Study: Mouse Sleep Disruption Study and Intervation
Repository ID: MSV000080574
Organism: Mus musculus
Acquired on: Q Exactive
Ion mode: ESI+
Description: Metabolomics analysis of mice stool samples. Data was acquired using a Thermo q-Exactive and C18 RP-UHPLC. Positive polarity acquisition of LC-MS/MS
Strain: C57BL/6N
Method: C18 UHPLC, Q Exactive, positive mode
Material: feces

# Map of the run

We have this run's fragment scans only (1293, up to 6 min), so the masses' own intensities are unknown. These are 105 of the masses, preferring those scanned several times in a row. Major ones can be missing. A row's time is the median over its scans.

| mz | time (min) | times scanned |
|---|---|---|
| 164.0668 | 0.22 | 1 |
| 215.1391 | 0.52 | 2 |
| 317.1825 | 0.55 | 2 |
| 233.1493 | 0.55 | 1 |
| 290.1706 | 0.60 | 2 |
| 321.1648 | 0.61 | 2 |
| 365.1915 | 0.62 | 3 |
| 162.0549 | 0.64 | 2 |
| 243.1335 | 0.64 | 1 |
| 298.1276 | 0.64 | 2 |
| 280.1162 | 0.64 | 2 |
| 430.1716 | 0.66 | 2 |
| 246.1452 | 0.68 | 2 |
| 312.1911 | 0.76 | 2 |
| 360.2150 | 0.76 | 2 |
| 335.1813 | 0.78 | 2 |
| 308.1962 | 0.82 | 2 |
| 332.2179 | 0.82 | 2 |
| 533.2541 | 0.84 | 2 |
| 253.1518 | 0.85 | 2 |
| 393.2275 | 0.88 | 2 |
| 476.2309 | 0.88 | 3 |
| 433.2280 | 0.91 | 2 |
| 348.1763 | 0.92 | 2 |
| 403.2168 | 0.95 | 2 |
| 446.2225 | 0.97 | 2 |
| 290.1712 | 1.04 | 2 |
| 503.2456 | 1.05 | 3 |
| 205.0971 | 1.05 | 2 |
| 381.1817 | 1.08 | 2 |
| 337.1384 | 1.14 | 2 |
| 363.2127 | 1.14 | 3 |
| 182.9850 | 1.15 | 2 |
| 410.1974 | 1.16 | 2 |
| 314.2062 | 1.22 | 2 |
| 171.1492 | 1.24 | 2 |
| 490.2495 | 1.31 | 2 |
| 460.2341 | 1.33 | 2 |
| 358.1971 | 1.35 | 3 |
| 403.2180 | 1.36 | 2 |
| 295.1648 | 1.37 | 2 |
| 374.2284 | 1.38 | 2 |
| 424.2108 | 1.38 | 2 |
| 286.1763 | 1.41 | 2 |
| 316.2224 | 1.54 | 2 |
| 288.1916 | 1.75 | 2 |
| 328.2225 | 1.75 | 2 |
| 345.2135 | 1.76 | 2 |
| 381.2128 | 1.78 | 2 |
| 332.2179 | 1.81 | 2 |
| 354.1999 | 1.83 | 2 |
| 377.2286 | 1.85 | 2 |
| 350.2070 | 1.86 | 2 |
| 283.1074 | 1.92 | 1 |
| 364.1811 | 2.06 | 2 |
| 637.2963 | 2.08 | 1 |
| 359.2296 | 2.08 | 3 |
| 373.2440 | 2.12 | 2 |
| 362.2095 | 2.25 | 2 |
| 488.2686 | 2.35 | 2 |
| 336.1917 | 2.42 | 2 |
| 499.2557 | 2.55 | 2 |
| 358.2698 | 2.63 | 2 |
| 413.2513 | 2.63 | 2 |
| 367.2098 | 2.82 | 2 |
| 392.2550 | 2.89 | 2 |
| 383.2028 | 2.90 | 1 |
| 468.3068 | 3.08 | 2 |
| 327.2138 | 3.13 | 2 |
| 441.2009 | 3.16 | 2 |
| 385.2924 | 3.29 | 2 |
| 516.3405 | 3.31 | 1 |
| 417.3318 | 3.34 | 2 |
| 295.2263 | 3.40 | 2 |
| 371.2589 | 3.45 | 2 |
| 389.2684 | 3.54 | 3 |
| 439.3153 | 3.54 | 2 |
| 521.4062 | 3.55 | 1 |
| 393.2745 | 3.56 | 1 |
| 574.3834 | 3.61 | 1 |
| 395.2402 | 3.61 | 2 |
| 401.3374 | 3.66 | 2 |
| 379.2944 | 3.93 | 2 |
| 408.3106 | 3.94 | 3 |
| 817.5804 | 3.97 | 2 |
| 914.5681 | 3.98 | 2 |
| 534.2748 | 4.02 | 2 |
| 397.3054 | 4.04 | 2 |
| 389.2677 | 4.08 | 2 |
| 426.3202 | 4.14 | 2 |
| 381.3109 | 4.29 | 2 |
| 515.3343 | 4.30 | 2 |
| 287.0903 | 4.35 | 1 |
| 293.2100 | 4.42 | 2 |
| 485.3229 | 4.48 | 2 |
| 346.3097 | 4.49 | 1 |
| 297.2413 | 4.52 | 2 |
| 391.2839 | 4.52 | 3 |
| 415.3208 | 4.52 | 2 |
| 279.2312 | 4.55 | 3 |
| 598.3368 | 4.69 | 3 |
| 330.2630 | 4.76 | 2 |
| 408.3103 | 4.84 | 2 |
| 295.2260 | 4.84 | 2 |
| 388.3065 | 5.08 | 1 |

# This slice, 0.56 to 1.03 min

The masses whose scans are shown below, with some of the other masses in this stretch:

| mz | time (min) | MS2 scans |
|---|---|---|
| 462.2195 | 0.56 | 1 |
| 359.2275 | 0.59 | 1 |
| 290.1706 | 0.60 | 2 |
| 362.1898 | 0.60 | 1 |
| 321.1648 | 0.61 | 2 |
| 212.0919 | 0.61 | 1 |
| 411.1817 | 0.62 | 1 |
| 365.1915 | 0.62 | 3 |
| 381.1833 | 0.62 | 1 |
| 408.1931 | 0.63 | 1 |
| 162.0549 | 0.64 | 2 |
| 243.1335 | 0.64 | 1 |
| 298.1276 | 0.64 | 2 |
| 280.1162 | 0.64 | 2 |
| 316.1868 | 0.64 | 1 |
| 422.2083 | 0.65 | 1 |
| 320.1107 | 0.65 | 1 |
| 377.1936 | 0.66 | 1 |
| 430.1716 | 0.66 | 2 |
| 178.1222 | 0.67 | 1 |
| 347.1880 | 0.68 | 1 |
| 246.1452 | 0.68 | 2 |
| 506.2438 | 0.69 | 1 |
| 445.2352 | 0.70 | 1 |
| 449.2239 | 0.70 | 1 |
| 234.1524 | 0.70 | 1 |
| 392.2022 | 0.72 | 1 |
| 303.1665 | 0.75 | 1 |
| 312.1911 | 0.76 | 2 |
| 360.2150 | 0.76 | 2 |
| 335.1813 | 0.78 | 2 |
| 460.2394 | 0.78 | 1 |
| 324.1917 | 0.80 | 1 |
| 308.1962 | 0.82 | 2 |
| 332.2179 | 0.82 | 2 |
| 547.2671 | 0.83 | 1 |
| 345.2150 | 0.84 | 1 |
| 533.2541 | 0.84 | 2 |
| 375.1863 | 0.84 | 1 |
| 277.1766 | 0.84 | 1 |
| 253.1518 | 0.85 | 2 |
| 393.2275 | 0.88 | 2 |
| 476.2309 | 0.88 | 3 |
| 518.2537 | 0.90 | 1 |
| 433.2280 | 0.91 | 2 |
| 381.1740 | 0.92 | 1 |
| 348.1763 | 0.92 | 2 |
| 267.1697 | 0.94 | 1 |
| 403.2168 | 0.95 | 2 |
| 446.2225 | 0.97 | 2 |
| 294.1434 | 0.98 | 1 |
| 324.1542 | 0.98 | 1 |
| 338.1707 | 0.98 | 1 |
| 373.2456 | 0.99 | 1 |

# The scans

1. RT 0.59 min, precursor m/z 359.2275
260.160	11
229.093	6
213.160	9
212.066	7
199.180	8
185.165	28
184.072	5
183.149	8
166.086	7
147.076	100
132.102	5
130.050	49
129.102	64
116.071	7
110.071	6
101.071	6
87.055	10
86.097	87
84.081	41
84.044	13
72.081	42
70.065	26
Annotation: Likely formula C16H30N4O5 ([M+H]+, ion C16H31N4O5+).
Structure candidates for C16H30N4O5 [M+H]+, most likely first:
  Val-Leu-Gln, CC(C)CC(NC(=O)C(N)C(C)C)C(=O)NC(CCC(N)=O)C(=O)O, p=0.21
  Val-Ile-Gln, CCC(C)C(NC(=O)C(N)C(C)C)C(=O)NC(CCC(N)=O)C(=O)O, p=0.12
  not listed, p=0.67
Peaks:
  70.065 C4H8N+
  72.081 C4H10N+
  84.044 C4H6NO+
  84.081 C5H10N+
  86.097 C5H12N+
  87.055 C3H7N2O+
  101.071 C4H9N2O+
  110.071 C5H8N3+
  116.071 C5H10NO2+
  130.050 C5H8NO3+
  132.102 C6H14NO2+
  147.076 C5H11N2O3+
  166.086 C9H12NO2+
  183.149 C10H19N2O+
  184.072 C7H10N3O3+
  185.165 C10H21N2O+
  199.180 C11H23N2O+
  213.160 C11H21N2O2+
  229.093 C8H13N4O4+
  260.160 C11H22N3O4+ (C5H9NO lost)

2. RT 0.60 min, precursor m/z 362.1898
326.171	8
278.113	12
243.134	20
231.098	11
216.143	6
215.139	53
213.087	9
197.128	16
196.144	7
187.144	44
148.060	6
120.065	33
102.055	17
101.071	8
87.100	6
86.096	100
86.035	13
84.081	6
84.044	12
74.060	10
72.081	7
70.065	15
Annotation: Likely formula C15H27N3O7 ([M+H]+, ion C15H28N3O7+).
Structure candidates for C15H27N3O7 [M+H]+, most likely first:
  Leu-Glu-Thr, CC(C)CC(N)C(=O)NC(CCC(=O)O)C(=O)NC(C(=O)O)C(C)O, p=0.09
  Ile-Glu-Thr, CCC(C)C(N)C(=O)NC(CCC(=O)O)C(=O)NC(C(=O)O)C(C)O, p=0.05
  Leu-Thr-Glu, CC(C)CC(N)C(=O)NC(C(=O)NC(CCC(=O)O)C(=O)O)C(C)O, p=0.04
  not listed, p=0.82
Peaks:
  70.065 C4H8N+
  72.081 C4H10N+
  74.060 C3H8NO+
  84.044 C4H6NO+
  84.081 C5H10N+
  86.096 C5H12N+
  101.071 C4H9N2O+
  102.055 C4H8NO2+
  120.065 C4H10NO3+
  148.060 C5H10NO4+
  187.144 C9H19N2O2+
  196.144 C10H18N3O+
  197.128 C10H17N2O2+
  213.087 C9H13N2O4+
  215.139 C10H19N2O3+
  231.098 C9H15N2O5+
  243.134 C11H19N2O4+
  278.113 C13H16N3O4+
  326.171 C15H24N3O5+ (2 H2O lost)

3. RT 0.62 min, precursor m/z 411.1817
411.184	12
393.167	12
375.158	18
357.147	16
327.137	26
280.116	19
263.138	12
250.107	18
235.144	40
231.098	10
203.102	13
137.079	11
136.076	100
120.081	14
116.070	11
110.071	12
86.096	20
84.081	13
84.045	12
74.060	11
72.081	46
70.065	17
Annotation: Fragments with one fitting formula: 120.081 C8H10N+, 116.070 C5H10NO2+, 86.096 C5H12N+, 84.081 C5H10N+, 84.045 C4H6NO+, 74.060 C3H8NO+, 72.081 C4H10N+, 70.065 C4H8N+. Commonly read as 86.096 (leucine or isoleucine immonium), 70.065 (proline immonium), though other structures fit.

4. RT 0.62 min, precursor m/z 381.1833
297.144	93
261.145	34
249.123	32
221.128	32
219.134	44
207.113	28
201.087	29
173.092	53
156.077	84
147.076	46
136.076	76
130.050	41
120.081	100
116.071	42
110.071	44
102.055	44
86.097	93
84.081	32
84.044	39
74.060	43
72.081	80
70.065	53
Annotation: Tentative composition C15H29N2O9+. A better scan would help confirm this.
Peaks:
  70.065 C4H8N+
  72.081 C4H10N+
  74.060 C3H8NO+
  84.044 C4H6NO+
  84.081 C5H10N+
  86.097 C5H12N+
  102.055 C4H8NO2+
  116.071 C5H10NO2+
  120.081 C8H10N+
  130.050 C5H8NO3+
  136.076 C8H10NO+
  147.076 C5H11N2O3+
  173.092 C7H13N2O3+
  201.087 C8H13N2O4+
  207.113 C11H15N2O2+
  219.134 C9H19N2O4+
  221.128 C12H17N2O2+
  249.123 C13H17N2O3+
  261.145 C11H21N2O5+
  297.144 C14H21N2O5+

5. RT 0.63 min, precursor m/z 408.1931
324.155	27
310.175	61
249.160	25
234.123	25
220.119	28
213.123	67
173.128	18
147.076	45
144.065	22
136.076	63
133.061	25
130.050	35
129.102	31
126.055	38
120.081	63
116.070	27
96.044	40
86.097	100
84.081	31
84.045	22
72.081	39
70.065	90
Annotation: Fragments with one fitting formula: 147.076 C5H11N2O3+, 144.065 C6H10NO3+, 130.050 C5H8NO3+, 120.081 C8H10N+, 116.070 C5H10NO2+, 86.097 C5H12N+, 84.081 C5H10N+, 84.045 C4H6NO+, 72.081 C4H10N+, 70.065 C4H8N+. Commonly read as 120.081 (phenylalanine immonium), 86.097 (leucine or isoleucine immonium), 84.081 (lysine or pipecolate immonium), though other structures fit.

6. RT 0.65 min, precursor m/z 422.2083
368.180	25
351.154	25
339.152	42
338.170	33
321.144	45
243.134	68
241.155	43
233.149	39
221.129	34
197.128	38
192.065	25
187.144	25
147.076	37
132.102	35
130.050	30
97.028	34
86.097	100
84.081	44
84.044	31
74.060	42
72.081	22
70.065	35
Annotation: Fragments with one fitting formula: 147.076 C5H11N2O3+, 130.050 C5H8NO3+, 86.097 C5H12N+, 84.081 C5H10N+, 84.044 C4H6NO+, 74.060 C3H8NO+, 72.081 C4H10N+, 70.065 C4H8N+. Commonly read as 86.097 (leucine or isoleucine immonium), 84.081 (lysine or pipecolate immonium), 84.044 (glutamate or glutamine fragment), though other structures fit.

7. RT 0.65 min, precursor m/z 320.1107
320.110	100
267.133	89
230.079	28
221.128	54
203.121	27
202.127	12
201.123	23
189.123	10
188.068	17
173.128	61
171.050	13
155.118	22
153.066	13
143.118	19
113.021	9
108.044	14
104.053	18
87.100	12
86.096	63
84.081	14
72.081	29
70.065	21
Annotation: Tentative composition C14H19NNaO6+. A better scan would help confirm this.

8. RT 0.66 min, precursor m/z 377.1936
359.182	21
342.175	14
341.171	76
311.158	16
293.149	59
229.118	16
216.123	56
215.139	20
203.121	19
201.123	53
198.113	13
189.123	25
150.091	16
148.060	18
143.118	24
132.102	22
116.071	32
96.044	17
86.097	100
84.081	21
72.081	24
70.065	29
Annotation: Tentative composition C16H29N2O8+.
Peaks:
  70.065 C4H8N+
  72.081 C4H10N+
  84.081 C5H10N+
  86.097 C5H12N+
  96.044 C5H6NO+
  116.071 C5H10NO2+
  132.102 C6H14NO2+
  143.118 C7H15N2O+
  148.060 C5H10NO4+
  150.091 C9H12NO+
  189.123 C8H17N2O3+
  198.113 C10H16NO3+
  201.123 C9H17N2O3+
  215.139 C10H19N2O3+
  216.123 C10H18NO4+
  229.118 C10H17N2O4+
  293.149 C15H21N2O4+
  341.171 C16H25N2O6+ (2 H2O lost)
  359.182 C16H27N2O7+ (H2O lost)

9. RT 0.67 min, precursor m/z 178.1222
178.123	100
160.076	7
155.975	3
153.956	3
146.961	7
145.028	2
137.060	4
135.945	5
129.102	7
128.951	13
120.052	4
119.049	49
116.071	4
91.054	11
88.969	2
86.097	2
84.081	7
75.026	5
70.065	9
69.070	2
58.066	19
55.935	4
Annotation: [M]+ of C11H16NO, probably trimethyl(phenacyl)azanium, C[N+](C)(C)CC(=O)c1ccccc1.
Structure candidates for C11H16NO [M]+, most likely first:
  trimethyl(phenacyl)azanium, C[N+](C)(C)CC(=O)c1ccccc1, p=0.73
  not listed, p=0.27
Peaks:
  58.066 C3H8N+ dimethyliminium
  70.065 C4H8N+
  84.081 C5H10N+ (C6H6O lost)
  86.097 C5H12N+ (C6H4O lost)
  91.054 C7H7+ (C4H9NO lost)
  119.049 C8H7O+ (C3H9N lost)
  178.123 C11H16NO+ (precursor)

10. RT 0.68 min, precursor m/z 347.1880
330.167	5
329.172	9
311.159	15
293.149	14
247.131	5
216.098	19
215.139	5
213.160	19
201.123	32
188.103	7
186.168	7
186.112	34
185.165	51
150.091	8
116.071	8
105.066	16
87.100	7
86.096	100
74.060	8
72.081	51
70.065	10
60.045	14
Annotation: Fragments with one fitting formula: 116.071 C5H10NO2+, 105.066 C3H9N2O2+, 86.096 C5H12N+, 74.060 C3H8NO+, 72.081 C4H10N+, 70.065 C4H8N+, 60.045 C2H6NO+. Commonly read as 86.096 (leucine or isoleucine immonium), though other structures fit.

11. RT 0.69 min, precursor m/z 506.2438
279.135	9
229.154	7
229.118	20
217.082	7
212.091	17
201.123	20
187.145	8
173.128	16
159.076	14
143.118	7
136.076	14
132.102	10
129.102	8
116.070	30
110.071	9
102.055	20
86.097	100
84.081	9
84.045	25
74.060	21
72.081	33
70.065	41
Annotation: Fragments with one fitting formula: 159.076 C6H11N2O3+, 143.118 C7H15N2O+, 116.070 C5H10NO2+, 102.055 C4H8NO2+, 86.097 C5H12N+, 84.081 C5H10N+, 84.045 C4H6NO+, 74.060 C3H8NO+, 72.081 C4H10N+, 70.065 C4H8N+. Commonly read as 86.097 (leucine or isoleucine immonium), 84.045 (glutamate or glutamine fragment), 70.065 (proline immonium), though other structures fit.

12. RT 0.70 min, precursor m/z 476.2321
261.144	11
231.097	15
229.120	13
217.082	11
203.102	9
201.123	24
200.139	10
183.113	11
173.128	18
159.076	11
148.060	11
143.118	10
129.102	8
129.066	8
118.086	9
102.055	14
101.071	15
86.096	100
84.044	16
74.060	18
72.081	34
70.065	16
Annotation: Tentative composition C19H34N5O9+. A better scan would help confirm this.
Peaks:
  70.065 C4H8N+
  72.081 C4H10N+
  74.060 C3H8NO+
  84.044 C4H6NO+
  86.096 C5H12N+
  101.071 C4H9N2O+
  102.055 C4H8NO2+
  118.086 C5H12NO2+
  129.066 C5H9N2O2+
  143.118 C7H15N2O+
  148.060 C5H10NO4+
  159.076 C6H11N2O3+
  173.128 C8H17N2O2+
  183.113 C9H15N2O2+
  200.139 C9H18N3O2+
  201.123 C9H17N2O3+
  203.102 C8H15N2O4+
  217.082 C8H13N2O5+
  229.120 C10H17N2O4+
  231.097 C9H15N2O5+
  261.144 C11H21N2O5+

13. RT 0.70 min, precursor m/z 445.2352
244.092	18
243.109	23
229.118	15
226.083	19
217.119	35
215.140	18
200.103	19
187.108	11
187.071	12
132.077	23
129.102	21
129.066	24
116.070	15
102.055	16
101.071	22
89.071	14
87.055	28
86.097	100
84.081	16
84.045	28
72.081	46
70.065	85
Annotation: Fragments with one fitting formula: 116.070 C5H10NO2+, 102.055 C4H8NO2+, 101.071 C4H9N2O+, 89.071 C3H9N2O+, 87.055 C3H7N2O+, 86.097 C5H12N+, 84.081 C5H10N+, 84.045 C4H6NO+, 72.081 C4H10N+, 70.065 C4H8N+. Commonly read as 86.097 (leucine or isoleucine immonium), 84.081 (lysine or pipecolate immonium), 84.045 (glutamate or glutamine fragment), though other structures fit. Ranked ion formulas (unconfirmed): C21H37N2O6S+ 0.13.

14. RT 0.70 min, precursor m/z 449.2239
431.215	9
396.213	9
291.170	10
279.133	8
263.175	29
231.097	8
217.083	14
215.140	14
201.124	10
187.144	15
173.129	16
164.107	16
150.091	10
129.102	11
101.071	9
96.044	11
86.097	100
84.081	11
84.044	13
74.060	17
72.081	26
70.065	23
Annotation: Tentative composition C18H33N4O9+.
Peaks:
  70.065 C4H8N+
  72.081 C4H10N+
  74.060 C3H8NO+
  84.044 C4H6NO+
  84.081 C5H10N+
  86.097 C5H12N+
  96.044 C5H6NO+
  101.071 C4H9N2O+
  150.091 C9H12NO+
  164.107 C10H14NO+
  173.129 C8H17N2O2+
  187.144 C9H19N2O2+
  201.124 C9H17N2O3+
  215.140 C10H19N2O3+
  217.083 C8H13N2O5+
  231.097 C9H15N2O5+
  263.175 C15H23N2O2+
  291.170 C16H23N2O3+
  431.215 C18H31N4O8+ (H2O lost)

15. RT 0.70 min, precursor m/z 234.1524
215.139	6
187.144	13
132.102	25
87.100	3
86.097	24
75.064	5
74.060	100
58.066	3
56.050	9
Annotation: [M+H]+ of C10H20N2O4; a weak lead is Ile-Thr, CCC(C)C(N)C(=O)NC(C(=O)O)C(C)O or something close to it. The selected precursor is its M+1 isotope peak.

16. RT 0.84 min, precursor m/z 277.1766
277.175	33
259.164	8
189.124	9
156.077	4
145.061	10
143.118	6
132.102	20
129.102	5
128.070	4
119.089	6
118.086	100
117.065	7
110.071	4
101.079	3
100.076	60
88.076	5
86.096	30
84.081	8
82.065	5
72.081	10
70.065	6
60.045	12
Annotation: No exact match. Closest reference: Thr-Ile, CCC(C)C(NC(=O)C(N)C(C)O)C(=O)O ([M+H]+ 233.1496), shifted by +44.0262 (+C2H4O). So [M+H]+ of C12H24N2O5. The formula is firmer than the structure.
Peaks:
  70.065 C4H8N+
  72.081 C4H10N+
  84.081 C5H10N+
  86.096 C5H12N+
  100.076 C5H10NO+
  118.086 C5H12NO2+
  128.070 C6H10NO2+
  132.102 C6H14NO2+
  143.118 C7H15N2O+
  259.164 C12H23N2O4+ (H2O lost)
  277.175 C12H25N2O5+ (precursor)

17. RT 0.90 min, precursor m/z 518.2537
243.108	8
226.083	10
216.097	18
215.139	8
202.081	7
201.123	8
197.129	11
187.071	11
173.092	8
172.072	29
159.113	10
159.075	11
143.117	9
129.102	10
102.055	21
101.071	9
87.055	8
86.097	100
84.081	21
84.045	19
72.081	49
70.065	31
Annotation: Fragments with one fitting formula: 173.092 C7H13N2O3+, 102.055 C4H8NO2+, 101.071 C4H9N2O+, 87.055 C3H7N2O+, 86.097 C5H12N+, 84.081 C5H10N+, 84.045 C4H6NO+, 72.081 C4H10N+, 70.065 C4H8N+. Commonly read as 86.097 (leucine or isoleucine immonium), 84.081 (lysine or pipecolate immonium), 84.045 (glutamate or glutamine fragment), though other structures fit.

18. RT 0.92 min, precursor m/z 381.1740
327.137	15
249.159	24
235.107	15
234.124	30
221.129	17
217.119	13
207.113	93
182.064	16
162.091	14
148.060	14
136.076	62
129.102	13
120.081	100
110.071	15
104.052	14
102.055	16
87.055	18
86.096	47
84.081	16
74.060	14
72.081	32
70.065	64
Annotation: Tentative composition C17H25N4O6+.
Structure candidates for C17H24N4O6 [M+H]+, most likely first:
  Asn-Phe-Thr, CC(O)C(NC(=O)C(Cc1ccccc1)NC(=O)C(N)CC(N)=O)C(=O)O, p=0.14
  not listed, p=0.86
Peaks:
  70.065 C4H8N+
  72.081 C4H10N+
  74.060 C3H8NO+
  84.081 C5H10N+
  86.096 C5H12N+
  87.055 C3H7N2O+
  102.055 C4H8NO2+
  110.071 C5H8N3+
  120.081 C8H10N+
  136.076 C8H10NO+
  148.060 C5H10NO4+
  162.091 C10H12NO+
  207.113 C11H15N2O2+
  217.119 C9H17N2O4+
  221.129 C12H17N2O2+
  234.124 C12H16N3O2+
  235.107 C12H15N2O3+
  249.159 C14H21N2O2+

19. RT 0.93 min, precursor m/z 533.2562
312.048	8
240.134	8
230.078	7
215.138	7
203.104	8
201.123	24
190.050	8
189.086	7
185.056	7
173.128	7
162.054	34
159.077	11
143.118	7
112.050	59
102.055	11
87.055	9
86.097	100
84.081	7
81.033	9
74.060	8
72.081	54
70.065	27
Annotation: [2M+H]+ of C13H18N2O4; a weak lead is H-Thr-Phe-OH, CC(O)C(N)C(=O)NC(Cc1ccccc1)C(=O)O or something close to it. Another ion of the same compound would help confirm this.
Peaks:
  70.065 C4H8N+
  72.081 C4H10N+
  74.060 C3H8NO+
  81.033 C5H5O+
  84.081 C5H10N+
  86.097 C5H12N+
  87.055 C3H7N2O+
  102.055 C4H8NO2+
  112.050 C4H6N3O+
  143.118 C7H15N2O+
  159.077 C6H11N2O3+
  162.054 C9H8NO2+
  173.128 C8H17N2O2+
  185.056 C7H9N2O4+
  189.086 C7H13N2O4+
  190.050 C10H8NO3+
  201.123 C9H17N2O3+
  215.138 C10H19N2O3+
  230.078 C8H12N3O5+
  240.134 C11H18N3O3+
  312.048 C11H10N3O8+

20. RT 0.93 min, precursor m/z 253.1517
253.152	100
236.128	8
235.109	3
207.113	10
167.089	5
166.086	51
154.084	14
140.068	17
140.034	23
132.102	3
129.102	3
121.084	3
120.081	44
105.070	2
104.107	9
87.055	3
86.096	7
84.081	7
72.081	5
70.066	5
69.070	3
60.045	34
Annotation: Tentative composition C11H22N2NaO3+.
Peaks:
  60.045 C2H6NO+
  69.070 C5H9+
  70.066 C4H8N+
  72.081 C4H10N+
  84.081 C5H10N+
  86.096 C5H12N+
  87.055 C3H7N2O+
  104.107 C5H14NO+
  105.070 C8H9+
  120.081 C8H10N+
  132.102 C6H14NO2+
  140.068 C5H11NNaO2+
  154.084 C6H13NNaO2+ (C5H9NO lost)
  166.086 C9H12NO2+
  253.152 C11H22N2NaO3+ (precursor)

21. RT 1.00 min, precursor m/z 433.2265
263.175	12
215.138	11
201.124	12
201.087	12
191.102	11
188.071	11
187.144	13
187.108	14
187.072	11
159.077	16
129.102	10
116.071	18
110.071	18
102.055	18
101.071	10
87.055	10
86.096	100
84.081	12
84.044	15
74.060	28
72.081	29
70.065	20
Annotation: Tentative composition C18H33N4O8+.
Peaks:
  70.065 C4H8N+
  72.081 C4H10N+
  74.060 C3H8NO+
  84.044 C4H6NO+
  84.081 C5H10N+
  86.096 C5H12N+
  87.055 C3H7N2O+
  101.071 C4H9N2O+
  102.055 C4H8NO2+
  110.071 C5H8N3+
  116.071 C5H10NO2+
  159.077 C6H11N2O3+
  187.072 C7H11N2O4+
  187.108 C8H15N2O3+
  187.144 C9H19N2O2+
  188.071 C11H10NO2+
  191.102 C7H15N2O4+
  201.087 C8H13N2O4+
  201.124 C9H17N2O3+
  215.138 C10H19N2O3+
  263.175 C15H23N2O2+

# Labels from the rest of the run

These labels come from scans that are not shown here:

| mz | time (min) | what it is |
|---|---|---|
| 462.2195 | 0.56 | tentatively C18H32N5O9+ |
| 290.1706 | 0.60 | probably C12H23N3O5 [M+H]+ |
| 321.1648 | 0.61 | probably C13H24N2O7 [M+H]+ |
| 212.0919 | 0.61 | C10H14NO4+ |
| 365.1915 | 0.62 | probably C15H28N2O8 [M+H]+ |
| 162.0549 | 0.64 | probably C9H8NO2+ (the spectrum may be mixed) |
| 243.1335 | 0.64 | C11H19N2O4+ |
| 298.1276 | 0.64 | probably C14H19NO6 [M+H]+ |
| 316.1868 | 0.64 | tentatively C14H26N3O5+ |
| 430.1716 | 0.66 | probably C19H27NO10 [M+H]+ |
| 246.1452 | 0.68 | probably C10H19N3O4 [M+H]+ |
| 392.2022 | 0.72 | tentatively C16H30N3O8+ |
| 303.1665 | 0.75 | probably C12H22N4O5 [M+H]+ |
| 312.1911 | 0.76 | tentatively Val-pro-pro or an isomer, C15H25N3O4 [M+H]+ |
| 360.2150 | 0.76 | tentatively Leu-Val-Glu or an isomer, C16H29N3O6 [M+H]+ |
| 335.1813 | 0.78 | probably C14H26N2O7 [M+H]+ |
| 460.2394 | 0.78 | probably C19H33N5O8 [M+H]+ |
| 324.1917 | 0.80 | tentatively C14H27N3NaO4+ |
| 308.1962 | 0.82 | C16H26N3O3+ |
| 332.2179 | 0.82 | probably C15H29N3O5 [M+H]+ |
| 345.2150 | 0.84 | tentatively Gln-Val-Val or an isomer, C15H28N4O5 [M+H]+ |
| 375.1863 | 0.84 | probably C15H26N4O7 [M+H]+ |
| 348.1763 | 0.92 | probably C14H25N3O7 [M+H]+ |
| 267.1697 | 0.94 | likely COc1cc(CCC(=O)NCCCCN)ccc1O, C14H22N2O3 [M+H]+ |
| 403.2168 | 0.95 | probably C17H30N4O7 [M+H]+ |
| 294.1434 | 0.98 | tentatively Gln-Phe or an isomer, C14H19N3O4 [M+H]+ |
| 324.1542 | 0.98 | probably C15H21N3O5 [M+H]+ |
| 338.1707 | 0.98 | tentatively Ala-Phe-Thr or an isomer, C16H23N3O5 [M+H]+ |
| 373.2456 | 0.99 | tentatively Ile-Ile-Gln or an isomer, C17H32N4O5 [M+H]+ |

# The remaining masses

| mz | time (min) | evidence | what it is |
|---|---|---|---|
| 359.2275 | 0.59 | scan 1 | probably C16H30N4O5 [M+H]+ |
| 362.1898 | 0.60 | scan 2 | probably C15H27N3O7 [M+H]+ |
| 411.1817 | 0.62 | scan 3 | unknown |
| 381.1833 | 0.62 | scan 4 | tentatively C15H29N2O9+ |
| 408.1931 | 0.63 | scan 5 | unknown |
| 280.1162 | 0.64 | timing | probably [M+H-H2O]+ of the molecule that gives 298.1276 (C14H19NO6) |
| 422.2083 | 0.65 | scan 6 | unknown |
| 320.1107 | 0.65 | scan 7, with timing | probably [M+Na]+ of the molecule that gives 298.1276 (C14H19NO6) |
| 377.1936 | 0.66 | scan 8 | tentatively C16H29N2O8+ |
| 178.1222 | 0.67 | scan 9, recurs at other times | likely trimethyl(phenacyl)azanium, C11H16NO [M]+ (perhaps background, or a peak's tail) |
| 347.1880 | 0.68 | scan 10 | unknown |
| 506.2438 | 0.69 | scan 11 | unknown |
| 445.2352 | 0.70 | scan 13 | unknown |
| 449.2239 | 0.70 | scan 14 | tentatively C18H33N4O9+ |
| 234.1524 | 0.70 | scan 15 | perhaps an isotope peak of C10H21N2O4+ |
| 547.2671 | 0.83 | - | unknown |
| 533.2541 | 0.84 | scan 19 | tentatively H-Thr-Phe-OH or an isomer, C13H18N2O4 [2M+H]+ |
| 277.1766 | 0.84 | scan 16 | probably C12H24N2O5 [M+H]+ |
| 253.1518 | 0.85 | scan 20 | tentatively C11H22N2NaO3+ |
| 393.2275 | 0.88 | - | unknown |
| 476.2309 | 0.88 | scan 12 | tentatively C19H34N5O9+ |
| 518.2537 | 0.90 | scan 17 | unknown |
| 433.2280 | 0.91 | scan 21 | tentatively C18H33N4O8+ |
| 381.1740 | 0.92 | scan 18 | tentatively C17H25N4O6+ |
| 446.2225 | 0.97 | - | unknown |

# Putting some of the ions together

- At 0.64 min, 3 masses probably come from one molecule, C14H19NO6: 298.1276 [M+H]+, 320.1107 [M+Na]+ and 280.1162 [M+H-H2O]+.